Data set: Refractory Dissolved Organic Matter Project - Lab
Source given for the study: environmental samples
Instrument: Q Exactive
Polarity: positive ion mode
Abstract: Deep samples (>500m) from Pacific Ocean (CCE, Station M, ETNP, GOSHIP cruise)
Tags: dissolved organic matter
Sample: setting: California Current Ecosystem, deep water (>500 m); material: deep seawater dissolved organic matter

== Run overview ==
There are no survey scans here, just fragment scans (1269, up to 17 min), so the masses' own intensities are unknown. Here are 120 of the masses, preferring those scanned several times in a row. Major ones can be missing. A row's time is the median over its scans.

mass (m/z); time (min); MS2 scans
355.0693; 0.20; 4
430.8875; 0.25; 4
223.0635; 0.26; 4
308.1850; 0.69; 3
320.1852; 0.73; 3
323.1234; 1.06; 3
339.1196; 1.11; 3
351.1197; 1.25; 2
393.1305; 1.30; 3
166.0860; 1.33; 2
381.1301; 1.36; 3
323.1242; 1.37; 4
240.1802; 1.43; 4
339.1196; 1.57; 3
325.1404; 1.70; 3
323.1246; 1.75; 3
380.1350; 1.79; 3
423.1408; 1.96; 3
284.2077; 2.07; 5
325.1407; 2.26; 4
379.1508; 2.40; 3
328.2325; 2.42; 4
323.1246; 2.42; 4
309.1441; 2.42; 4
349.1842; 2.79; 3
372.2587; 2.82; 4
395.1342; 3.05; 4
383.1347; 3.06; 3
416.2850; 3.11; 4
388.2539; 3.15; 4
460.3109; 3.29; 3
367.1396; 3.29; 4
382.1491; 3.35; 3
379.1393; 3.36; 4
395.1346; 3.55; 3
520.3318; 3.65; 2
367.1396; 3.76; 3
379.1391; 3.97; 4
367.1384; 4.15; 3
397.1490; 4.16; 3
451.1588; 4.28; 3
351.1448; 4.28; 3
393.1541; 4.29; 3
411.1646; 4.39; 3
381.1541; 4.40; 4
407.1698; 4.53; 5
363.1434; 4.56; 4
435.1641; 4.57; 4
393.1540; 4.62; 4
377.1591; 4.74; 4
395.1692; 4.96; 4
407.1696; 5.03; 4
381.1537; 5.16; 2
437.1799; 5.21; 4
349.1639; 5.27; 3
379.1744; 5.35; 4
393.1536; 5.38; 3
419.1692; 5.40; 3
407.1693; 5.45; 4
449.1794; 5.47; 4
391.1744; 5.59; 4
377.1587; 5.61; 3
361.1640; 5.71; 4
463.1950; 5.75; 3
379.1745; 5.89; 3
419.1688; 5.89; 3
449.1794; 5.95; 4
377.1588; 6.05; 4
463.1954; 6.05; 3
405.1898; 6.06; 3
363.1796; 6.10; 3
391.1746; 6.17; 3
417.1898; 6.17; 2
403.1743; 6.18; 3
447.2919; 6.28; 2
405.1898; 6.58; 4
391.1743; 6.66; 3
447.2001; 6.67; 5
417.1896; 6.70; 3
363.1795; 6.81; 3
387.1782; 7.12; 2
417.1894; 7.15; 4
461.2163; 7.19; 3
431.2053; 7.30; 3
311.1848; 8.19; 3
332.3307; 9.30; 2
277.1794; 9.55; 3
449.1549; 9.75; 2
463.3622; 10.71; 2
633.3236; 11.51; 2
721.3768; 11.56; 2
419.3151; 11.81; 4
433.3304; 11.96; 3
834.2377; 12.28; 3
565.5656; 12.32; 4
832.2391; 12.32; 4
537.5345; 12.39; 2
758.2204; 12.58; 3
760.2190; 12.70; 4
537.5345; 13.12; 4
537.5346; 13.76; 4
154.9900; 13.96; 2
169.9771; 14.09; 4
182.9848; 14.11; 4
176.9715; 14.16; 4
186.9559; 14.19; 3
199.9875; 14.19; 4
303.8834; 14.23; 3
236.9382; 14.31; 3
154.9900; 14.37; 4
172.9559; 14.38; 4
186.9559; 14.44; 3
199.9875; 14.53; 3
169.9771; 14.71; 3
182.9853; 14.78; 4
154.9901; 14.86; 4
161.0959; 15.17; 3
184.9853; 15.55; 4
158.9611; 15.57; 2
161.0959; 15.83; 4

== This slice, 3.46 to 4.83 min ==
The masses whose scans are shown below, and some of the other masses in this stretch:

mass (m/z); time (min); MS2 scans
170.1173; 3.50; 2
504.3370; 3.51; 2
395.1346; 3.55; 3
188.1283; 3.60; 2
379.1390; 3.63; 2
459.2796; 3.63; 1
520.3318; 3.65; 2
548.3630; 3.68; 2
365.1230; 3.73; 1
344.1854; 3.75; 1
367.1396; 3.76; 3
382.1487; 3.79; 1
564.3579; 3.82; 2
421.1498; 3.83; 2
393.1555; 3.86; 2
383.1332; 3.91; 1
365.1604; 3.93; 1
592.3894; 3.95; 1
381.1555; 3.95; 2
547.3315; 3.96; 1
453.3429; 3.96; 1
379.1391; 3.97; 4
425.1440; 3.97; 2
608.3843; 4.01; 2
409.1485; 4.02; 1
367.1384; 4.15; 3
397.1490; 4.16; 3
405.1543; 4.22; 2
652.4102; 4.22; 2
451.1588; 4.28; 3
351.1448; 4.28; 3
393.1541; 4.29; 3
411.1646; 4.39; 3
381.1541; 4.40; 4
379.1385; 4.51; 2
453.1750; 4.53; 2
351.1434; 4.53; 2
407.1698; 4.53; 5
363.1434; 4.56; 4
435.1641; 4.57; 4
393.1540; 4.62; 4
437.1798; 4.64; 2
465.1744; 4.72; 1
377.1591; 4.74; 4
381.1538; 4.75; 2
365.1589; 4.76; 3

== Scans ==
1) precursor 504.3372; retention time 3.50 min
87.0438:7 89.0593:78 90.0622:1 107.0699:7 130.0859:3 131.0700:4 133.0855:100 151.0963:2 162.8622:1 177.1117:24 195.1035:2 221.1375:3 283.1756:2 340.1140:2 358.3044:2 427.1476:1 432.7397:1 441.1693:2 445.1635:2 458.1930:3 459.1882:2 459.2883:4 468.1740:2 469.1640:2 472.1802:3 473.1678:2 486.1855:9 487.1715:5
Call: [M+NH4]+ of C22H46O11; best candidate, uncertain: CCOCCOCCOCCOCCOCCOCCOCCOCCOCCOCCO. (p = 0.61). Likely class: Organooxygen compounds.
Annotated peaks: 87.0438 = C4H7O2+; 89.0593 = C4H9O2+; 107.0699 = C4H11O3+; 131.0700 = C6H11O3+; 133.0855 = C6H13O3+; 177.1117 = C8H17O4+
Possible structures for C22H46O11 [M+NH4]+ (probability): CCOCCOCCOCCOCCOCCOCCOCCOCCOCCOCCO 61%; OCCOCCOCCOCCOCCCCOCCOCCOCCOCCOCCO 3%; not listed 36%

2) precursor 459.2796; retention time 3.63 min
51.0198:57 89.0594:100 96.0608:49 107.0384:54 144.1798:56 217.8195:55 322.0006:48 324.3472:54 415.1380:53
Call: [M+H]+ of C20H42O11; best candidate, uncertain: decaethylene glycol, OCCOCCOCCOCCOCCOCCOCCOCCOCCOCCO.

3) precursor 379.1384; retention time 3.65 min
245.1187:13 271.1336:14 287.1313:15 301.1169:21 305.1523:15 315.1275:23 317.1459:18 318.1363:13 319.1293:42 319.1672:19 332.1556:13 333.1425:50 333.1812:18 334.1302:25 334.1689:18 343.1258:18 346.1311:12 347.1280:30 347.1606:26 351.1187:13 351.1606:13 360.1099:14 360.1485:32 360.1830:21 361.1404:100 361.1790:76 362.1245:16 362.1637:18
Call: Best ion formula, uncertain: C19H23O8+. The call may need more than this one scan.

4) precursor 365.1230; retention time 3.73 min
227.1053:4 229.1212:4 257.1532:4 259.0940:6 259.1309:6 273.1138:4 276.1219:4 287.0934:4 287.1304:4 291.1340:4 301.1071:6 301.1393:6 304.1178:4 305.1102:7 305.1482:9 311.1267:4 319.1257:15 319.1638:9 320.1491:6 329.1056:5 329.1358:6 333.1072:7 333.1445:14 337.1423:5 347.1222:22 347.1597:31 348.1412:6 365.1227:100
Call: Best ion formula, uncertain: C18H21O8+. A better scan would help confirm this.

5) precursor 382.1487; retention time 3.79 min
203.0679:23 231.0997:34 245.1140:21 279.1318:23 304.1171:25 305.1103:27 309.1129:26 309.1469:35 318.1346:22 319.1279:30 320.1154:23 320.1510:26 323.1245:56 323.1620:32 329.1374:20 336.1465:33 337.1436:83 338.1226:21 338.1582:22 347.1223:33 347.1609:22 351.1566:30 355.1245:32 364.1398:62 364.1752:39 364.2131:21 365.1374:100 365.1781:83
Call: Mass differences fit CO2 to 338.1582. No confident formula. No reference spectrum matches.

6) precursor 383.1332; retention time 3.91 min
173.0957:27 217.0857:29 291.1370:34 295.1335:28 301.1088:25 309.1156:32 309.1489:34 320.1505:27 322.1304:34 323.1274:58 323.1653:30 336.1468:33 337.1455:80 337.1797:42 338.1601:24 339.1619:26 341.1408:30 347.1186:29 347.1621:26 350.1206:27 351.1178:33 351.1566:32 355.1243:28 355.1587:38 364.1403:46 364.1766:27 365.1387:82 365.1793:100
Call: Best ion formula, uncertain: C18H23O9+. This ion alone may not settle the call.

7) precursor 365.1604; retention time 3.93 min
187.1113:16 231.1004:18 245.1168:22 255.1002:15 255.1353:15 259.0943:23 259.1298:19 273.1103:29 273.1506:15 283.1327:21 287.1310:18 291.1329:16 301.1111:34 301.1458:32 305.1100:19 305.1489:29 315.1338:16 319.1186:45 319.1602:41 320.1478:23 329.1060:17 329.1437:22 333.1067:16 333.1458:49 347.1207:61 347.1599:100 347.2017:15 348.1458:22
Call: Likely metal adduct ion. A better scan would help confirm this. (p = 0.69)

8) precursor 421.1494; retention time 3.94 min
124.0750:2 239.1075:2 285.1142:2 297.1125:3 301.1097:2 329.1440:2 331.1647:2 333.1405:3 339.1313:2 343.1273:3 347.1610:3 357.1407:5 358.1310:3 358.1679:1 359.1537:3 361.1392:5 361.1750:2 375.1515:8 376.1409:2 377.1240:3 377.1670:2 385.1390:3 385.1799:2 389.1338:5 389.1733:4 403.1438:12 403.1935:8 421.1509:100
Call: Best ion formula, uncertain: C22H21N4O5+. A better scan would help confirm this.

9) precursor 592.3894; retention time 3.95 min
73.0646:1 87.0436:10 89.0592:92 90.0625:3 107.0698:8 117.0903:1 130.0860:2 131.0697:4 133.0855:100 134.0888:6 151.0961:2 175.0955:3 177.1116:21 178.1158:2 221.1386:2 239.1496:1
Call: Likely formula C26H54O13 ([M+NH4]+, ion C26H58NO13+). (p = 0.77). Likely class: Organooxygen compounds.
Annotated peaks: 87.0436 = C4H7O2+; 89.0592 = C4H9O2+; 107.0698 = C4H11O3+; 131.0697 = C6H11O3+; 133.0855 = C6H13O3+; 177.1116 = C8H17O4+
Possible structures for C26H54O13 [M+NH4]+ (probability): CCOCCOCCOCCOCCOCCOCCOCCOCCOCCOCCOCCOCCO 43%; OCCOCCOCCOCCOCCOCCCCOCCOCCOCCOCCOCCOCCO 5%; not listed 52%

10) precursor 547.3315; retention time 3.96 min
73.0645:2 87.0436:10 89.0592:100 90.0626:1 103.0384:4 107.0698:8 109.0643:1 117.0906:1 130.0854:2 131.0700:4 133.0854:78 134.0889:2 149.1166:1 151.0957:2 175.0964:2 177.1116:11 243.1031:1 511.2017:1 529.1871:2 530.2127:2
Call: Likely dodecaethylene glycol, OCCOCCOCCOCCOCCOCCOCCOCCOCCOCCOCCOCCO (C24H50O13, [M+H]+). (p = 0.84). Likely class: Organooxygen compounds.
Annotated peaks: 87.0436 = C4H7O2+; 89.0592 = C4H9O2+ (*CCOCCO); 103.0384 = C4H7O3+; 107.0698 = C4H11O3+ (*OCCOCCO); 133.0854 = C6H13O3+ (*CCOCCOCCO); 177.1116 = C8H17O4+ (*CCOCCOCCOCCO)
Possible structures for C24H50O13 [M+H]+ (probability): dodecaethylene glycol, OCCOCCOCCOCCOCCOCCOCCOCCOCCOCCOCCOCCO 84%; not listed 16%

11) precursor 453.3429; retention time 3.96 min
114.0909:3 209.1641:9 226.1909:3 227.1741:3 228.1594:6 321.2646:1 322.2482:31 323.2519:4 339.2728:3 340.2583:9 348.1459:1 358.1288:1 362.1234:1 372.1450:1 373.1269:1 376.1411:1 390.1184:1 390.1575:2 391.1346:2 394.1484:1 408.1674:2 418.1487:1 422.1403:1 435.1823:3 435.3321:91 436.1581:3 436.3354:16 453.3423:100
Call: [M+H]+ of C24H44N4O4; best candidate, uncertain: O=C1CCCCCNC(=O)CCCCCNC(=O)CCCCCNC(=O)CCCCCN1. (p = 0.65). Likely class: Lactams.
Annotated peaks: 209.1641 = C12H21N2O+; 228.1594 = C12H22NO3+; 322.2482 = C18H32N3O2+ loss of C6H13NO2; 340.2583 = C18H34N3O3+ loss of C6H11NO; 435.3321 = C24H43N4O3+ loss of H2O; 453.3423 = precursor
Possible structures for C24H44N4O4 [M+H]+ (probability): O=C1CCCCCNC(=O)CCCCCNC(=O)CCCCCNC(=O)CCCCCN1 65%; not listed 35%

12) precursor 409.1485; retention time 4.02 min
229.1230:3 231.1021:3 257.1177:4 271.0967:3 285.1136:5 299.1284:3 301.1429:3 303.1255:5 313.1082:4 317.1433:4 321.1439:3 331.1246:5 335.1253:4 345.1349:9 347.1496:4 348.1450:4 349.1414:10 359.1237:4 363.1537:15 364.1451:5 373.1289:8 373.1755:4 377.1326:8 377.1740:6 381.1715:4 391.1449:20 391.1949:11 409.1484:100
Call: Best ion formula, uncertain: C20H25O9+.

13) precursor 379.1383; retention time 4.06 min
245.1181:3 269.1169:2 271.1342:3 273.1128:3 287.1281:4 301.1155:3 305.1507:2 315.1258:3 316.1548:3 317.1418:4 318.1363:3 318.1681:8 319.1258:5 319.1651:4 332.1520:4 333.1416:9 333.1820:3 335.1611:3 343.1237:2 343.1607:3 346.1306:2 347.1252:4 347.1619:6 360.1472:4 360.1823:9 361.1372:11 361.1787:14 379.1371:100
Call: The ion is C19H23O8+. A better scan would help confirm this.

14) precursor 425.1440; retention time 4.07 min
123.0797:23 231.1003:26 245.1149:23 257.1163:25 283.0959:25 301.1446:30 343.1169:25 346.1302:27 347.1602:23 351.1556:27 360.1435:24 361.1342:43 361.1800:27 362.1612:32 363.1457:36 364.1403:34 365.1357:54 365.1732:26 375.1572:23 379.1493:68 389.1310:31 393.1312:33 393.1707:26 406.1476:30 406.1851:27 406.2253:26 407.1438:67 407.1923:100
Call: Fragments with one fitting formula: 123.0797 C8H11O+. No confident formula. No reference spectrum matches.

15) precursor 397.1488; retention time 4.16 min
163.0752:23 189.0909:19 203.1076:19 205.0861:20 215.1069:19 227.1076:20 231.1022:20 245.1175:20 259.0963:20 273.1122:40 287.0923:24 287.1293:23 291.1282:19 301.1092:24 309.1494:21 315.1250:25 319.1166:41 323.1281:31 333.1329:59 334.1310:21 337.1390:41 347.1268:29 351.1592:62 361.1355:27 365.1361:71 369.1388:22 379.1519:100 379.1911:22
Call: Best ion formula, uncertain: C19H25O9+. This ion alone may not settle the call.

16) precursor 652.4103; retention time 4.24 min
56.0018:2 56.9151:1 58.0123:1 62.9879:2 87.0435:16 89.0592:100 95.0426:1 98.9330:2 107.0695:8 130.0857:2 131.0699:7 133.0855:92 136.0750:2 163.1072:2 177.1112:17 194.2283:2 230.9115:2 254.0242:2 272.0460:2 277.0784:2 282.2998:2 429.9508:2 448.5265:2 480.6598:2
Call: [M+NH4]+ of C28H58O15. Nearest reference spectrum HO-PEG14-OH, OCCOCCOCCOCCOCCOCCOCCOCCOCCOCCOCCOCCOCCOCCO; the fit is partial, so an isomer is as likely.
Annotated peaks: 87.0435 = C4H7O2+; 89.0592 = C4H9O2+; 131.0699 = C6H11O3+; 133.0855 = C6H13O3+; 177.1112 = C8H17O4+

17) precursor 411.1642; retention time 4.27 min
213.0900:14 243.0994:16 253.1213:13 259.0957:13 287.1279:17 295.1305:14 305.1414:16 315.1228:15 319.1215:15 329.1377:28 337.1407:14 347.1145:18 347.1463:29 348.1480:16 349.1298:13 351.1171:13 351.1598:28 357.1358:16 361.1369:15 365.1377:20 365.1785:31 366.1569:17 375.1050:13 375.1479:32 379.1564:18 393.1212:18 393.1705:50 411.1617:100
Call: Best ion formula, uncertain: C20H27O9+. This ion alone may not settle the call.

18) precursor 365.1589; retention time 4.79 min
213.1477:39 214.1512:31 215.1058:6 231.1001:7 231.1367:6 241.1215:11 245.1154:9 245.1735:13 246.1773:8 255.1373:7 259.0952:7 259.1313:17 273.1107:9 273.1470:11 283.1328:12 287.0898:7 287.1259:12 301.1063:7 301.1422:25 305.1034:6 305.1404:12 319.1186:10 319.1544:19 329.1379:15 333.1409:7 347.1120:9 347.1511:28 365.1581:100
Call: Likely formula C19H24O7 ([M+H]+, ion C19H25O7+). (p = 0.94).
Annotated peaks: 213.1477 = C12H21O3+ loss of C7H4O4; 215.1058 = C14H15O2+ loss of C5H10O5; 231.1001 = C14H15O3+ loss of C5H10O4; 231.1367 = C15H19O2+ loss of C4H6O5; 241.1215 = C16H17O2+ loss of C3H8O5; 245.1154 = C15H17O3+ loss of C4H8O4; 255.1373 = C17H19O2+ loss of C2H6O5; 259.0952 = C15H15O4+ loss of C4H10O3; 259.1313 = C16H19O3+ loss of C3H6O4; 273.1107 = C16H17O4+ loss of C3H8O3; 273.1470 = C17H21O3+ loss of C2H4O4; 287.0898 = C16H15O5+; 287.1259 = C17H19O4+ loss of C2H6O3; 301.1063 = C17H17O5+; 301.1422 = C18H21O4+ loss of CH2O2 + H2O; 365.1581 = precursor

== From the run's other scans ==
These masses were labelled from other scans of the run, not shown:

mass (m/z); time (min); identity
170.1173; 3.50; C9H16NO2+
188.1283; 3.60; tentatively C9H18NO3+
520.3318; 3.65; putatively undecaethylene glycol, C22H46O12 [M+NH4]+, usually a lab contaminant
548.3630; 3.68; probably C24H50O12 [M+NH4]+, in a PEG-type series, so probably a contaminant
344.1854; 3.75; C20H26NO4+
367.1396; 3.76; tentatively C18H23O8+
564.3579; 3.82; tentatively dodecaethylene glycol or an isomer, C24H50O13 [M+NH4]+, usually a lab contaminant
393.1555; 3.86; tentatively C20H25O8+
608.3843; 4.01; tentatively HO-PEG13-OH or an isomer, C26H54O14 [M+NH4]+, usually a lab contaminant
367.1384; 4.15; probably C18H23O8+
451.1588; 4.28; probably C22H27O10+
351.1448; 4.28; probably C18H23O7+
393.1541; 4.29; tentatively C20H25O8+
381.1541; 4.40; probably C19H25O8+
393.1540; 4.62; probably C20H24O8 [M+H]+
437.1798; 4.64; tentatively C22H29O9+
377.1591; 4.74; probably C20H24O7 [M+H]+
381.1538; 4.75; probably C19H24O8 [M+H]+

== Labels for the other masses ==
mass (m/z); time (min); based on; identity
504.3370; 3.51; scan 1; tentatively CCOCCOCCOCCOCCOCCOCCOCCOCCOCCOCCO, C22H46O11 [M+NH4]+, usually a lab contaminant
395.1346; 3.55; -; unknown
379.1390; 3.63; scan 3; tentatively C19H23O8+
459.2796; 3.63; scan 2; tentatively decaethylene glycol, C20H42O11 [M+H]+, usually a lab contaminant
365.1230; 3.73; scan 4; tentatively C18H21O8+
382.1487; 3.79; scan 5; unknown
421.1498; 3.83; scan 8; tentatively C22H21N4O5+
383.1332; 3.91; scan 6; tentatively C18H23O9+
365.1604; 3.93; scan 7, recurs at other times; probably a metal adduct ion (perhaps background, or a peak's tail)
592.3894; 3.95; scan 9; probably C26H54O13 [M+NH4]+, in a PEG-type series, so probably a contaminant
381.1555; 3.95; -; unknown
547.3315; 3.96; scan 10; likely dodecaethylene glycol, C24H50O13 [M+H]+, usually a lab contaminant
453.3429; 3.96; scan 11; tentatively O=C1CCCCCNC(=O)CCCCCNC(=O)CCCCCNC(=O)CCCCCN1, C24H44N4O4 [M+H]+, usually a lab contaminant
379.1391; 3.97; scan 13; probably C19H23O8+
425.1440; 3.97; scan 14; unknown
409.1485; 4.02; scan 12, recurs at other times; tentatively C20H25O9+ (perhaps background, or a peak's tail)
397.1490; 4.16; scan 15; tentatively C19H25O9+
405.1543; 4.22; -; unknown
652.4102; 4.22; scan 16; tentatively HO-PEG14-OH or an isomer, C28H58O15 [M+NH4]+, usually a lab contaminant
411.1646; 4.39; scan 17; tentatively C20H27O9+
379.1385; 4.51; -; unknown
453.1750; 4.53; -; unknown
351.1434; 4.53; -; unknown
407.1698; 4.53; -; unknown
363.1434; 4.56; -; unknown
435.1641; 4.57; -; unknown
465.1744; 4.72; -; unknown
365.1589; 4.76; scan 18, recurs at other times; probably C19H24O7 [M+H]+ (perhaps background, or a peak's tail)